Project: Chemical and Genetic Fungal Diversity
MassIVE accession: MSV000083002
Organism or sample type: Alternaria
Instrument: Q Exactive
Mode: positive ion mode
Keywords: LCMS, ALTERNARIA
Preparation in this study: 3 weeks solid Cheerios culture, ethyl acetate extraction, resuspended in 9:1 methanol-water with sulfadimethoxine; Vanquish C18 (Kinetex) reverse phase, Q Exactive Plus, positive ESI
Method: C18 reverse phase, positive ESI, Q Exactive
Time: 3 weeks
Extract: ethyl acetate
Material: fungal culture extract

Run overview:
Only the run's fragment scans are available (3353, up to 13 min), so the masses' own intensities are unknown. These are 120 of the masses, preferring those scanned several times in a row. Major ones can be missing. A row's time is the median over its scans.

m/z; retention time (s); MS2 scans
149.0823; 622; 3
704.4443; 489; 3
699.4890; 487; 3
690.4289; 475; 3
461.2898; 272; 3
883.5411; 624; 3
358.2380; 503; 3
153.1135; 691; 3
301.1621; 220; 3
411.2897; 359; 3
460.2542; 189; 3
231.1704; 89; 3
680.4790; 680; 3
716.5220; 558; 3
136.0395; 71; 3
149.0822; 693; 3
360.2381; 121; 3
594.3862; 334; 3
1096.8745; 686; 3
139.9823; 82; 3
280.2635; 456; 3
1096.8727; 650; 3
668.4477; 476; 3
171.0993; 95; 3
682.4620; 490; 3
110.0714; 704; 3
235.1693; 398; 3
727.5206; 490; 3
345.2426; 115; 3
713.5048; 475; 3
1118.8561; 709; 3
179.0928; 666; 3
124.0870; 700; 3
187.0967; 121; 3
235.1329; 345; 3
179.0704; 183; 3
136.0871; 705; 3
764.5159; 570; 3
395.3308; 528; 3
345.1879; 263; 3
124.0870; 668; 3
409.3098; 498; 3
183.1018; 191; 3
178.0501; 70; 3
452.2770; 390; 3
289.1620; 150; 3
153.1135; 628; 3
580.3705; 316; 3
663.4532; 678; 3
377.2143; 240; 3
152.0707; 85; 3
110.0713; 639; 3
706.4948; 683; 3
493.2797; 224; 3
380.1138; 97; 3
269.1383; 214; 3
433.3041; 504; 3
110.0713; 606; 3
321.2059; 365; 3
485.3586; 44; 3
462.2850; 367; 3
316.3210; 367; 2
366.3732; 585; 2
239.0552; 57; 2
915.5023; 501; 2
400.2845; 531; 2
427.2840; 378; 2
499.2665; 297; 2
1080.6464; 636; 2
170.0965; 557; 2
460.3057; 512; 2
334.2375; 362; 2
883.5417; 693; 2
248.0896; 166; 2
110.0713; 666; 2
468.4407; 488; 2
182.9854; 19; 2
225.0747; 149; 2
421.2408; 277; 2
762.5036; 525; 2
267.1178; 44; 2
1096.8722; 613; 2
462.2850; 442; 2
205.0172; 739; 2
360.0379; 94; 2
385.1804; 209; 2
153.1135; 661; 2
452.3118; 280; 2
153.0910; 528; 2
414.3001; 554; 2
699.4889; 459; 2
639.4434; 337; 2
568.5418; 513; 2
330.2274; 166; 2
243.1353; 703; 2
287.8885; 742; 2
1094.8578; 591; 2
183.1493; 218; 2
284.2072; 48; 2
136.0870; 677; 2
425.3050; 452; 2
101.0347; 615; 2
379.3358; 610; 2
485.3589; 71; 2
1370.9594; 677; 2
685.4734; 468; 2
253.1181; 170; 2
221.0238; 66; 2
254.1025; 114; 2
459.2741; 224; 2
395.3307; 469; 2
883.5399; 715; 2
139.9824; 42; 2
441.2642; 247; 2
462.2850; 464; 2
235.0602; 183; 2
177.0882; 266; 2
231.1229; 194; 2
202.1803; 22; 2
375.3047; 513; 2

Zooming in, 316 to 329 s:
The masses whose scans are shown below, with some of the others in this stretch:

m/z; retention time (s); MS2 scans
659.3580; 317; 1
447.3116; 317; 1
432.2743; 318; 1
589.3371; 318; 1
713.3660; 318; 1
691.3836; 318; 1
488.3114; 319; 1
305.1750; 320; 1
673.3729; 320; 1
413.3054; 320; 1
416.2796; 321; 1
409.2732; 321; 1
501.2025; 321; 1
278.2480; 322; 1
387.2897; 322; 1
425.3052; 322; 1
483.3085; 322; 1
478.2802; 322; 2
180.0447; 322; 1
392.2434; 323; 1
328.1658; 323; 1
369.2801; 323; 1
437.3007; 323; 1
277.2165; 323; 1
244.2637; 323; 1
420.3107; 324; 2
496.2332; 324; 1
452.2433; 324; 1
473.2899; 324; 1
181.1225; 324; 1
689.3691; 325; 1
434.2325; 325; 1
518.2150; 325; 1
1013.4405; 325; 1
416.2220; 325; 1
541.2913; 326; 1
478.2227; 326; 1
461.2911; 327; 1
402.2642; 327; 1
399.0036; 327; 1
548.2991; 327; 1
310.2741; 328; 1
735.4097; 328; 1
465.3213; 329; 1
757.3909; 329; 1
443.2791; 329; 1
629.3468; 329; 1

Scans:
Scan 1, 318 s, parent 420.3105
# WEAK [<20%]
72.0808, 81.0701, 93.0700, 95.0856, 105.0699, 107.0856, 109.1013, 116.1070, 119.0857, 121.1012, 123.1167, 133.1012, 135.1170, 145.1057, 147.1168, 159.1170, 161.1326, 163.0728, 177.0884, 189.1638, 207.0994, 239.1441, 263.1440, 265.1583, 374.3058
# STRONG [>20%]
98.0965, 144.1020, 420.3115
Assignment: Likely formula C25H41NO4 ([M+H]+, ion C25H42NO4+). (p = 0.85).
Annotated peaks: m/z 98.0965 C6H12N+; m/z 116.1070 C6H14NO+; m/z 144.1020 C7H14NO2+; m/z 420.3115 precursor

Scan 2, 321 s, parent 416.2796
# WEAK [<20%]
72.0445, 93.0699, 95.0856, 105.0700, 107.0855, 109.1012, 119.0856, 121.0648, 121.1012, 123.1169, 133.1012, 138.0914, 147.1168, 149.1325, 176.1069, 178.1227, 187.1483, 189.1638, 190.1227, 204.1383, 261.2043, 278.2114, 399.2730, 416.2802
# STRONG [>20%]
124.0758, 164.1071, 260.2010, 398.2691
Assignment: Likely formula C25H37NO4 ([M+H]+, ion C25H38NO4+). (p = 0.79).
Annotated peaks: m/z 72.0445 C3H6NO+; m/z 93.0699 C7H9+; m/z 107.0855 C8H11+; m/z 109.1012 C8H13+; m/z 119.0856 C9H11+; m/z 121.0648 C8H9O+; m/z 121.1012 C9H13+; m/z 123.1169 C9H15+; m/z 124.0758 C7H10NO+; m/z 133.1012 C10H13+; m/z 138.0914 C8H12NO+; m/z 149.1325 C11H17+; m/z 164.1071 C10H14NO+; m/z 176.1069 C11H14NO+; m/z 178.1227 C11H16NO+; m/z 187.1483 C14H19+; m/z 189.1638 C14H21+; m/z 190.1227 C12H16NO+; m/z 204.1383 C13H18NO+; m/z 260.2010 C17H26NO+; m/z 278.2114 C17H28NO2+; m/z 398.2691 C25H36NO3+ (H2O lost); m/z 416.2802 precursor

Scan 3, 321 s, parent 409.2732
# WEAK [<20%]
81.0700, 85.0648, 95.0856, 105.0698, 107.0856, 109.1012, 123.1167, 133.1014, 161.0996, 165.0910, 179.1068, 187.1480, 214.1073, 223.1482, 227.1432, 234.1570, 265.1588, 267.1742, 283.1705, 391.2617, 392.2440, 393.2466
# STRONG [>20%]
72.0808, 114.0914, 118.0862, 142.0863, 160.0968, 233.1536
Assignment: Ion formula probably C27H37O3+. A better scan would help confirm this. Much of the strong signal is not assigned to this ion.

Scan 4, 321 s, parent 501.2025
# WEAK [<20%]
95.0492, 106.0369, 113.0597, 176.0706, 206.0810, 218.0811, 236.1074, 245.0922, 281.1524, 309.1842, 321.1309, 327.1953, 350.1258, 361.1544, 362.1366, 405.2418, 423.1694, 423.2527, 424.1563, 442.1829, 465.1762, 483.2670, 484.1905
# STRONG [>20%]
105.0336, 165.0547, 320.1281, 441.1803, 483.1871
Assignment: Likely formula C29H28N2O6 ([M+H]+, ion C29H29N2O6+). (p = 0.82).
Annotated peaks: m/z 95.0492 C6H7O+; m/z 105.0336 C7H5O+; m/z 165.0547 C9H9O3+; m/z 176.0706 C10H10NO2+; m/z 218.0811 C12H12NO3+; m/z 236.1074 C16H14NO+; m/z 320.1281 C20H18NO3+; m/z 361.1544 C22H21N2O3+; m/z 423.1694 C27H23N2O3+ (C2H6O3 lost); m/z 441.1803 C27H25N2O4+ (C2H4O2 lost)

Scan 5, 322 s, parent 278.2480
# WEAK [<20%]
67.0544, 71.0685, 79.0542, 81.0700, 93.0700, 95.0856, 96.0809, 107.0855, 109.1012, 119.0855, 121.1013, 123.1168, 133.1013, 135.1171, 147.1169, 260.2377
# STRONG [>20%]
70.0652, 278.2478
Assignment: Likely formula C18H31NO ([M+H]+, ion C18H32NO+). (p = 0.74).
Annotated peaks: m/z 70.0652 C4H8N+; m/z 81.0700 C6H9+; m/z 278.2478 precursor

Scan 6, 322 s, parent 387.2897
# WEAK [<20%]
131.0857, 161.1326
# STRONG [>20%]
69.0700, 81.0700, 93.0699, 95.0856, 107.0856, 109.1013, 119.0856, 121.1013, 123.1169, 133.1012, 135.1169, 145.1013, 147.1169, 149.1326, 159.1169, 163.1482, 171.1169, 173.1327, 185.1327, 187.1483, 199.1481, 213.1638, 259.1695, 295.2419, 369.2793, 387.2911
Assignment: Composition C25H39O3+; not identified further. (p = 1.00).
Annotated peaks: m/z 69.0700 C5H9+; m/z 81.0700 C6H9+; m/z 93.0699 C7H9+; m/z 95.0856 C7H11+; m/z 107.0856 C8H11+; m/z 109.1013 C8H13+; m/z 119.0856 C9H11+; m/z 121.1013 C9H13+; m/z 123.1169 C9H15+; m/z 131.0857 C10H11+; m/z 133.1012 C10H13+; m/z 135.1169 C10H15+; m/z 145.1013 C11H13+; m/z 147.1169 C11H15+; m/z 149.1326 C11H17+; m/z 159.1169 C12H15+; m/z 161.1326 C12H17+; m/z 163.1482 C12H19+; m/z 171.1169 C13H15+; m/z 173.1327 C13H17+; m/z 185.1327 C14H17+; m/z 187.1483 C14H19+; m/z 199.1481 C15H19+; m/z 213.1638 C16H21+; m/z 259.1695 C17H23O2+; m/z 295.2419 C22H31+ (C3H8O3 lost); m/z 369.2793 C25H37O2+ (H2O lost); m/z 387.2911 precursor

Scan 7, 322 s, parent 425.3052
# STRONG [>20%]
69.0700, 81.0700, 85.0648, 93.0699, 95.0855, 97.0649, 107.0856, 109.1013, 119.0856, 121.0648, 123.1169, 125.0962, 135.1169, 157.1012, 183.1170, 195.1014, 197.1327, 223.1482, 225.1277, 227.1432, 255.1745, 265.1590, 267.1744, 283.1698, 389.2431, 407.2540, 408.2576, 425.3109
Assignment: Composition C28H41O3+; not identified further. (p = 0.98). Class: Steroids and steroid derivatives.
Annotated peaks: m/z 69.0700 C5H9+; m/z 81.0700 C6H9+; m/z 85.0648 C5H9O+; m/z 93.0699 C7H9+; m/z 95.0855 C7H11+; m/z 97.0649 C6H9O+; m/z 107.0856 C8H11+; m/z 109.1013 C8H13+; m/z 119.0856 C9H11+; m/z 121.0648 C8H9O+; m/z 123.1169 C9H15+; m/z 125.0962 C8H13O+; m/z 135.1169 C10H15+; m/z 157.1012 C12H13+; m/z 183.1170 C14H15+; m/z 195.1014 C11H15O3+; m/z 197.1327 C15H17+; m/z 223.1482 C17H19+; m/z 225.1277 C16H17O+; m/z 227.1432 C16H19O+; m/z 255.1745 C18H23O+; m/z 265.1590 C19H21O+; m/z 267.1744 C19H23O+; m/z 283.1698 C19H23O2+

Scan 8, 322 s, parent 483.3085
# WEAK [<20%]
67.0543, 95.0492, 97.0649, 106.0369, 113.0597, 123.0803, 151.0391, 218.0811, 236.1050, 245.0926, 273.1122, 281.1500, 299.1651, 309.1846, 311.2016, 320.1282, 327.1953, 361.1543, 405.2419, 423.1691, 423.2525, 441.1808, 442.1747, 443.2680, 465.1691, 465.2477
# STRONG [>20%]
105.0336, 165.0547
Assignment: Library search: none. No confident formula. Fragments with one fitting formula: 113.0597 C6H9O2+, 95.0492 C6H7O+.

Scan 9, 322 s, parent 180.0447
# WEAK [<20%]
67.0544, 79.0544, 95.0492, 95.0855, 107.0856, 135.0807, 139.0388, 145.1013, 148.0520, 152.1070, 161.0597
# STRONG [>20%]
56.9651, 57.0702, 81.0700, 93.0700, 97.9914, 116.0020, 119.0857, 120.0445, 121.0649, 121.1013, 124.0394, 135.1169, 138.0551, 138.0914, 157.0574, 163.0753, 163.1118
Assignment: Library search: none. No confident formula.

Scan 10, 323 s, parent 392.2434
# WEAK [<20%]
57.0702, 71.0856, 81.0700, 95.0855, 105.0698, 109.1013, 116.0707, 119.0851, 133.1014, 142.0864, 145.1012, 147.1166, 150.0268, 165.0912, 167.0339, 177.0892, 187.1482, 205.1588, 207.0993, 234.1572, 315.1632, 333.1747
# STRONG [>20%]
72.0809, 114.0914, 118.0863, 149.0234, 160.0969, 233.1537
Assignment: Composition C22H34NO5+; not identified further. (p = 1.00).
Annotated peaks: m/z 57.0702 C4H9+; m/z 71.0856 C5H11+; m/z 72.0809 C4H10N+; m/z 114.0914 C6H12NO+; m/z 118.0863 C5H12NO2+; m/z 142.0864 C7H12NO2+; m/z 149.0234 C8H5O3+; m/z 160.0969 C7H14NO3+; m/z 167.0339 C8H7O4+; m/z 187.1482 C14H19+; m/z 233.1537 C15H21O2+

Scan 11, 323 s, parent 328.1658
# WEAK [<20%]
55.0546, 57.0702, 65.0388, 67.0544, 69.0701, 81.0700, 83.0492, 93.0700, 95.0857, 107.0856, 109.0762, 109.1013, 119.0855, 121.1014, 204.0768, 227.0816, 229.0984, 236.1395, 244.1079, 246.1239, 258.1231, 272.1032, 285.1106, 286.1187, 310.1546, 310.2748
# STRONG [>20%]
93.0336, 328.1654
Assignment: Ion formula probably C18H22N3O3+. (p = 0.57).
Annotated peaks: m/z 55.0546 C4H7+; m/z 57.0702 C4H9+; m/z 65.0388 C5H5+; m/z 67.0544 C5H7+; m/z 69.0701 C5H9+; m/z 81.0700 C6H9+; m/z 83.0492 C5H7O+; m/z 93.0336 C6H5O+; m/z 93.0700 C7H9+; m/z 95.0857 C7H11+; m/z 107.0856 C8H11+; m/z 109.0762 C6H9N2+; m/z 109.1013 C8H13+; m/z 119.0855 C9H11+; m/z 121.1014 C9H13+; m/z 204.0768 C10H10N3O2+; m/z 227.0816 C13H11N2O2+; m/z 236.1395 C12H18N3O2+ (C6H4O lost); m/z 244.1079 C13H14N3O2+ (C5H8O lost); m/z 246.1239 C13H16N3O2+ (C5H6O lost); m/z 258.1231 C14H16N3O2+ (C4H6O lost); m/z 272.1032 C14H14N3O3+ (C4H8 lost); m/z 286.1187 C15H16N3O3+ (C3H6 lost); m/z 310.1546 C18H20N3O2+ (H2O lost); m/z 328.1654 precursor

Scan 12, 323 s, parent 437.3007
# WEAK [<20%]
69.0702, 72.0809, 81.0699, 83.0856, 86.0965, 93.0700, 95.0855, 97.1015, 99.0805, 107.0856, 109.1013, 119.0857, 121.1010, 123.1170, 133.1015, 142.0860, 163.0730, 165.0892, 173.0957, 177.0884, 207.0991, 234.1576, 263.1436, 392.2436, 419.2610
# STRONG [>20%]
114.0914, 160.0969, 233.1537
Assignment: Ion formula probably C24H41N2O5+. (p = 0.89).
Annotated peaks: m/z 69.0702 C5H9+; m/z 72.0809 C4H10N+; m/z 81.0699 C6H9+; m/z 83.0856 C6H11+; m/z 86.0965 C5H12N+; m/z 93.0700 C7H9+; m/z 95.0855 C7H11+; m/z 97.1015 C7H13+; m/z 99.0805 C6H11O+; m/z 107.0856 C8H11+; m/z 109.1013 C8H13+; m/z 114.0914 C6H12NO+; m/z 119.0857 C9H11+; m/z 121.1010 C9H13+; m/z 123.1170 C9H15+; m/z 133.1015 C10H13+; m/z 142.0860 C7H12NO2+; m/z 160.0969 C7H14NO3+; m/z 173.0957 C12H13O+; m/z 233.1537 C15H21O2+; m/z 392.2436 C22H34NO5+ (C2H7N lost)

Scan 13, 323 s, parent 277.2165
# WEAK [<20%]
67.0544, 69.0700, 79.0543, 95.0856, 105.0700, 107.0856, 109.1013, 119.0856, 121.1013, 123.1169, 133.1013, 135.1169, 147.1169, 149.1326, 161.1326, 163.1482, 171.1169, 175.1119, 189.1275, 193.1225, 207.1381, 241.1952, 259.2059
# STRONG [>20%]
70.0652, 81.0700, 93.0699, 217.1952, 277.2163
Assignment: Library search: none. No confident formula. Precursor loses H2O to 259.2059, 2 H2O to 241.1952, C2H4O2 to 217.1952. Fragments with one fitting formula: 163.1482 C12H19+, 161.1326 C12H17+, 149.1326 C11H17+, 147.1169 C11H15+, 135.1169 C10H15+, 133.1013 C10H13+, 123.1169 C9H15+, 121.1013 C9H13+, 119.0856 C9H11+, 109.1013 C8H13+, 107.0856 C8H11+, 105.0700 C8H9+, 95.0856 C7H11+, 93.0699 C7H9+, 81.0700 C6H9+, 79.0543 C6H7+, 70.0652 C4H8N+, 69.0700 C5H9+, 67.0544 C5H7+. Possible markers: 70.0652 (proline immonium).

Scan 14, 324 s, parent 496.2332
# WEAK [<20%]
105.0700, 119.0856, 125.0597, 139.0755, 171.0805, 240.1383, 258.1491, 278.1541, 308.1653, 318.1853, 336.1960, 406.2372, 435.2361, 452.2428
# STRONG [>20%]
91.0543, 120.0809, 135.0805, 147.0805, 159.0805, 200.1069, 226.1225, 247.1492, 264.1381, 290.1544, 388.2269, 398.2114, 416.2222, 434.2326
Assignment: Tentative: Cytochalasine (C28H33NO7, [M+H]+), CC1CC=CC2C3OC3(C)C(C)C3C(Cc4ccccc4)NC(=O)C23OC(=O)OC=CC(C)(O)C1=O, or a close isomer. Compound class: Alkaloids and derivatives > Cytochalasans.
Annotated peaks: m/z 91.0543 C7H7+; m/z 105.0700 C8H9+; m/z 119.0856 C9H11+; m/z 120.0809 C8H10N+; m/z 125.0597 C7H9O2+; m/z 135.0805 C9H11O+; m/z 147.0805 C10H11O+; m/z 159.0805 C11H11O+; m/z 200.1069 C13H14NO+; m/z 226.1225 C15H16NO+; m/z 240.1383 C16H18NO+; m/z 247.1492 C19H19+; m/z 258.1491 C16H20NO2+; m/z 264.1381 C18H18NO+; m/z 290.1544 C20H20NO+; m/z 308.1653 C20H22NO2+; m/z 318.1853 C22H24NO+; m/z 336.1960 C22H26NO2+; m/z 398.2114 C27H28NO2+; m/z 416.2222 C27H30NO3+ (CH4O4 lost); m/z 434.2326 C27H32NO4+ (CH2O3 lost)

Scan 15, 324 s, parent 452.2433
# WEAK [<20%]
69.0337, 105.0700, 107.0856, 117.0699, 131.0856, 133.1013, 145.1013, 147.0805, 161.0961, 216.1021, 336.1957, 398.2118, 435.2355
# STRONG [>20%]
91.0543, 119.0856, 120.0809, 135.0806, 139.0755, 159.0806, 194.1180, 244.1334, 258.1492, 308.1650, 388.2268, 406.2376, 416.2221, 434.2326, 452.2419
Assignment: Composition C27H34NO5+; not identified further. May be an in-source fragment. (p = 0.99).
Annotated peaks: m/z 69.0337 C4H5O+; m/z 91.0543 C7H7+; m/z 105.0700 C8H9+; m/z 107.0856 C8H11+; m/z 117.0699 C9H9+; m/z 119.0856 C9H11+; m/z 120.0809 C8H10N+; m/z 131.0856 C10H11+; m/z 133.1013 C10H13+; m/z 135.0806 C9H11O+; m/z 139.0755 C8H11O2+; m/z 145.1013 C11H13+; m/z 147.0805 C10H11O+; m/z 159.0806 C11H11O+; m/z 161.0961 C11H13O+; m/z 194.1180 C11H16NO2+; m/z 216.1021 C13H14NO2+; m/z 244.1334 C15H18NO2+; m/z 258.1492 C16H20NO2+; m/z 308.1650 C20H22NO2+; m/z 336.1957 C22H26NO2+; m/z 388.2268 C26H30NO2+ (CH2O2 + H2O lost); m/z 398.2118 C27H28NO2+ (3 H2O lost); m/z 406.2376 C26H32NO3+ (CH2O2 lost); m/z 416.2221 C27H30NO3+ (2 H2O lost); m/z 434.2326 C27H32NO4+ (H2O lost); m/z 452.2419 precursor

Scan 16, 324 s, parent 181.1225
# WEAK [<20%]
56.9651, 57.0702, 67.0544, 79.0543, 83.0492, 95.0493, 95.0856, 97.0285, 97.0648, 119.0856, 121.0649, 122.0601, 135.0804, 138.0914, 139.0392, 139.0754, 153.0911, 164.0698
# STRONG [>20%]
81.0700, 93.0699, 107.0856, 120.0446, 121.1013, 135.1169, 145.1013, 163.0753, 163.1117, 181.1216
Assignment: Likely formula C11H16O2 ([M+H]+, ion C11H17O2+). (p = 0.82).
Annotated peaks: m/z 57.0702 C4H9+; m/z 67.0544 C5H7+; m/z 79.0543 C6H7+; m/z 81.0700 C6H9+; m/z 83.0492 C5H7O+ (C6H10O lost); m/z 93.0699 C7H9+ (C4H8O2 lost); m/z 95.0493 C6H7O+ (C5H10O lost); m/z 95.0856 C7H11+ (C4H6O2 lost); m/z 97.0285 C5H5O2+ (C6H12 lost); m/z 97.0648 C6H9O+ (C5H8O lost); m/z 107.0856 C8H11+ (C3H6O2 lost); m/z 119.0856 C9H11+ (C2H6O2 lost); m/z 121.0649 C8H9O+ (C3H8O lost); m/z 121.1013 C9H13+ (C2H4O2 lost); m/z 135.0804 C9H11O+ (C2H6O lost); m/z 135.1169 C10H15+ (CH2O2 lost); m/z 139.0754 C8H11O2+ (C3H6 lost); m/z 145.1013 C11H13+ (2 H2O lost); m/z 153.0911 C9H13O2+ (C2H4 lost); m/z 163.1117 C11H15O+ (H2O lost); m/z 181.1216 precursor

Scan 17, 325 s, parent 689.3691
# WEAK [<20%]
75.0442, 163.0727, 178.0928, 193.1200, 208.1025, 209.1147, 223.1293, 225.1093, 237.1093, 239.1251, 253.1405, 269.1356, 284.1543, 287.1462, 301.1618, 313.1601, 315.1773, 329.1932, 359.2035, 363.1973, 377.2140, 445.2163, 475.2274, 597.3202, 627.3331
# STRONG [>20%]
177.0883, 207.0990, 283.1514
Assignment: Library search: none. No confident formula.

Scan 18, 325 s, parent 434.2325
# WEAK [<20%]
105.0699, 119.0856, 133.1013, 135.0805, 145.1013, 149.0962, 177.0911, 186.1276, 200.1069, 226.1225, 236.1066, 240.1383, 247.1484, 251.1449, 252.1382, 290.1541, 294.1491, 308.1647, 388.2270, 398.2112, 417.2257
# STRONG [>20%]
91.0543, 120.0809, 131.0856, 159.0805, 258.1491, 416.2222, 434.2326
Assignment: Composition C27H32NO4+; not identified further. May be an in-source fragment. (p = 0.98).
Annotated peaks: m/z 91.0543 C7H7+; m/z 105.0699 C8H9+; m/z 119.0856 C9H11+; m/z 120.0809 C8H10N+; m/z 131.0856 C10H11+; m/z 133.1013 C10H13+; m/z 135.0805 C9H11O+; m/z 145.1013 C11H13+; m/z 149.0962 C10H13O+; m/z 159.0805 C11H11O+; m/z 177.0911 C11H13O2+; m/z 186.1276 C13H16N+; m/z 200.1069 C13H14NO+; m/z 226.1225 C15H16NO+; m/z 236.1066 C16H14NO+; m/z 240.1383 C16H18NO+; m/z 247.1484 C19H19+; m/z 252.1382 C17H18NO+; m/z 258.1491 C16H20NO2+; m/z 290.1541 C20H20NO+; m/z 294.1491 C19H20NO2+; m/z 308.1647 C20H22NO2+; m/z 388.2270 C26H30NO2+ (CH2O2 lost); m/z 398.2112 C27H28NO2+ (2 H2O lost); m/z 416.2222 C27H30NO3+ (H2O lost); m/z 434.2326 precursor

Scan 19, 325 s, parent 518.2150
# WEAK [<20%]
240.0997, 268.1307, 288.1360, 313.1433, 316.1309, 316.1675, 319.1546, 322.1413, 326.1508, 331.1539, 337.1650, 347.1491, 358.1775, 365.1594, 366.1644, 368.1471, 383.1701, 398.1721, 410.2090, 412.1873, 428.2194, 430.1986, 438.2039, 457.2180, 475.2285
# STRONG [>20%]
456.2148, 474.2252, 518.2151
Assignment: Appears at about the same time as scan 14, and the two masses fit one molecule, C28H33NO7, as [M+H]+ there and [M+Na]+ here. That would make the ion C28H33NNaO7+.
Annotated peaks: m/z 365.1594 C19H25O7+; m/z 383.1701 C20H26NNaO5+•; m/z 428.2194 C26H31NNaO3+ (C2H2O4 lost); m/z 430.1986 C25H29NNaO4+ (C3H4O3 lost); m/z 456.2148 C27H31NNaO4+ (CH2O3 lost); m/z 474.2252 C27H33NNaO5+ (CO2 lost); m/z 518.2151 precursor

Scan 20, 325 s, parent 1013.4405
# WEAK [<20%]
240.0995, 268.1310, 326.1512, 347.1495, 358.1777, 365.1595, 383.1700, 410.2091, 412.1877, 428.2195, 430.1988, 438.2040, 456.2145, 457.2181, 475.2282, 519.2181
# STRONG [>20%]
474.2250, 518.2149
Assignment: Elutes with scan 14, and the two masses fit one molecule, C28H33NO7, as [M+H]+ there and [2M+Na]+ here. The ion is then C56H66N2NaO14+.
Annotated peaks: m/z 365.1595 C19H25O7+; m/z 383.1700 C19H27O8+; m/z 428.2195 C26H31NNaO3+; m/z 430.1988 C25H29NNaO4+; m/z 456.2145 C27H31NNaO4+; m/z 474.2250 C27H33NNaO5+; m/z 518.2149 C28H33NNaO7+

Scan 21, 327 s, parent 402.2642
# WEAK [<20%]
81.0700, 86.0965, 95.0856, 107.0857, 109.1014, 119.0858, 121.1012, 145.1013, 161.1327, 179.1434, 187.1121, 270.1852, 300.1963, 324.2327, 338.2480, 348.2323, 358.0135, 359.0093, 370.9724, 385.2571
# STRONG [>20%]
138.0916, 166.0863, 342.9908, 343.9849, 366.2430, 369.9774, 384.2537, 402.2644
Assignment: Likely formula C24H35NO4 ([M+H]+, ion C24H36NO4+). (p = 0.81).
Possible structures for C24H35NO4 [M+H]+ (probability): Aspochalasin D, CC1=CC2C=C(C)C(C)C3C(CC(C)C)N=C(O)C23C(=O)C=CC(O)C(O)CC1 14%; Aspochalasin M, CC1=CC2C=C(C)C(C)C3C(CC(C)C)NC(=O)C23C(=O)CCC(O)C(=O)CC1 9%; Aspochalasin P, CC1=CC2C=C(C)C(C)C3C(CC(C)C)NC(=O)C23C(=O)CCC(=O)C(O)CC1 7%; Flavipesine A, C=C1CCC(O)C23CCC(O)(O2)C24C(=O)NC(CC(C)C)C2C(C)C(C)=CC4C13 3%; other 67%
Annotated peaks: m/z 81.0700 C6H9+; m/z 86.0965 C5H12N+; m/z 95.0856 C7H11+; m/z 107.0857 C8H11+; m/z 109.1014 C8H13+; m/z 119.0858 C9H11+; m/z 121.1012 C9H13+; m/z 138.0916 C8H12NO+; m/z 145.1013 C11H13+; m/z 161.1327 C12H17+; m/z 166.0863 C9H12NO2+; m/z 179.1434 C12H19O+; m/z 187.1121 C13H15O+; m/z 270.1852 C18H24NO+; m/z 300.1963 C19H26NO2+; m/z 324.2327 C22H30NO+ (C2H6O3 lost); m/z 338.2480 C23H32NO+ (CH2O2 + H2O lost); m/z 348.2323 C24H30NO+ (3 H2O lost); m/z 366.2430 C24H32NO2+ (2 H2O lost); m/z 384.2537 C24H34NO3+ (H2O lost); m/z 402.2644 precursor

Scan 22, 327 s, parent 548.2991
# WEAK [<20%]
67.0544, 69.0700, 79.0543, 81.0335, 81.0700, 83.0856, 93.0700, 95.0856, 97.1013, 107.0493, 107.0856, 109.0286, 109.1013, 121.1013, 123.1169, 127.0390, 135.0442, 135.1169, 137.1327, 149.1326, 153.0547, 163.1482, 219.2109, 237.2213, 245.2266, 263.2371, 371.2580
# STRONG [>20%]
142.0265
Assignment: Tentatively AKML D, CC1CCCC=CCCCCCCCCC(O)C(O)C2OC2C(OP(=O)(O)OCCN)CC=CC(=O)O1 (C26H46NO9P, [M+H]+). (p = 0.67).
Possible structures for C26H46NO9P [M+H]+ (probability): AKML D, CC1CCCC=CCCCCCCCCC(O)C(O)C2OC2C(OP(=O)(O)OCCN)CC=CC(=O)O1 67%; other 33%
Annotated peaks: m/z 67.0544 C5H7+; m/z 81.0700 C6H9+; m/z 95.0856 C7H11+; m/z 109.1013 C8H13+; m/z 121.1013 C9H13+; m/z 123.1169 C9H15+; m/z 135.1169 C10H15+; m/z 142.0265 C2H9NO4P+; m/z 149.1326 C11H17+; m/z 153.0547 C8H9O3+; m/z 263.2371 C18H31O+

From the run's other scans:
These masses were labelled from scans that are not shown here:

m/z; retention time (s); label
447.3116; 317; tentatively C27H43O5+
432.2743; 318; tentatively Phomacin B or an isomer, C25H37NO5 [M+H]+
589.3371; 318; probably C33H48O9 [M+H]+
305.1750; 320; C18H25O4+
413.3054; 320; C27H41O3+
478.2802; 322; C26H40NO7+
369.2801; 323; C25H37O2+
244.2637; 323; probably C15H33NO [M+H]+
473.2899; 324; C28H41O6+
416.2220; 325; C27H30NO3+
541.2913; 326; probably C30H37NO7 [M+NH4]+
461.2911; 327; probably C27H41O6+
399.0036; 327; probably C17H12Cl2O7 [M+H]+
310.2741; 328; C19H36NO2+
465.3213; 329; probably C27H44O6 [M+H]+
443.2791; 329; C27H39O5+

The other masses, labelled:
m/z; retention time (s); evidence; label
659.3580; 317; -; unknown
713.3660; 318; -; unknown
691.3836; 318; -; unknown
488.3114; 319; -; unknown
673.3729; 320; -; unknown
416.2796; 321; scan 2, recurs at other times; probably C25H37NO4 [M+H]+ (perhaps background, or a peak's tail)
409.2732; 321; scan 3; tentatively C27H37O3+ (the spectrum may be mixed)
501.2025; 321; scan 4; probably C29H28N2O6 [M+H]+
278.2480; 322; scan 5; probably C18H31NO [M+H]+
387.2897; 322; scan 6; C25H39O3+
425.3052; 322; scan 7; C28H41O3+
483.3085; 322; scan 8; unknown
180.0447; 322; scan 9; unknown
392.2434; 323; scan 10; C22H34NO5+
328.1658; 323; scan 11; tentatively C18H22N3O3+
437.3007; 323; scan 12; tentatively C24H41N2O5+
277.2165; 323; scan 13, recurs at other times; unknown (perhaps background, or a peak's tail)
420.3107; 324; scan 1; probably C25H41NO4 [M+H]+
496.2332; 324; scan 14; tentatively Cytochalasine or an isomer, C28H33NO7 [M+H]+
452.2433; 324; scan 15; C27H34NO5+
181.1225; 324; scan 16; probably C11H16O2 [M+H]+
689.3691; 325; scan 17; unknown
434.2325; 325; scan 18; C27H32NO4+
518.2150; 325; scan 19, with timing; probably [M+Na]+ of the molecule that gives 496.2332 (tentatively Cytochalasine or an isomer)
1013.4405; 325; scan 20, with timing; probably [2M+Na]+ of the molecule that gives 496.2332 (tentatively Cytochalasine or an isomer)
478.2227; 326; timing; probably [M+H-H2O]+ of the molecule that gives 496.2332 (tentatively Cytochalasine or an isomer)
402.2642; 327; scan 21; probably C24H35NO4 [M+H]+
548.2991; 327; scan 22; tentatively AKML D, C26H46NO9P [M+H]+
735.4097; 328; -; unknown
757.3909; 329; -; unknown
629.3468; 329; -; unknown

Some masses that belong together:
- At 324 s, 4 masses probably come from one molecule, tentatively Cytochalasine or an isomer (C28H33NO7): 496.2332 [M+H]+, 518.2150 [M+Na]+, 478.2227 [M+H-H2O]+ and 1013.4405 [2M+Na]+.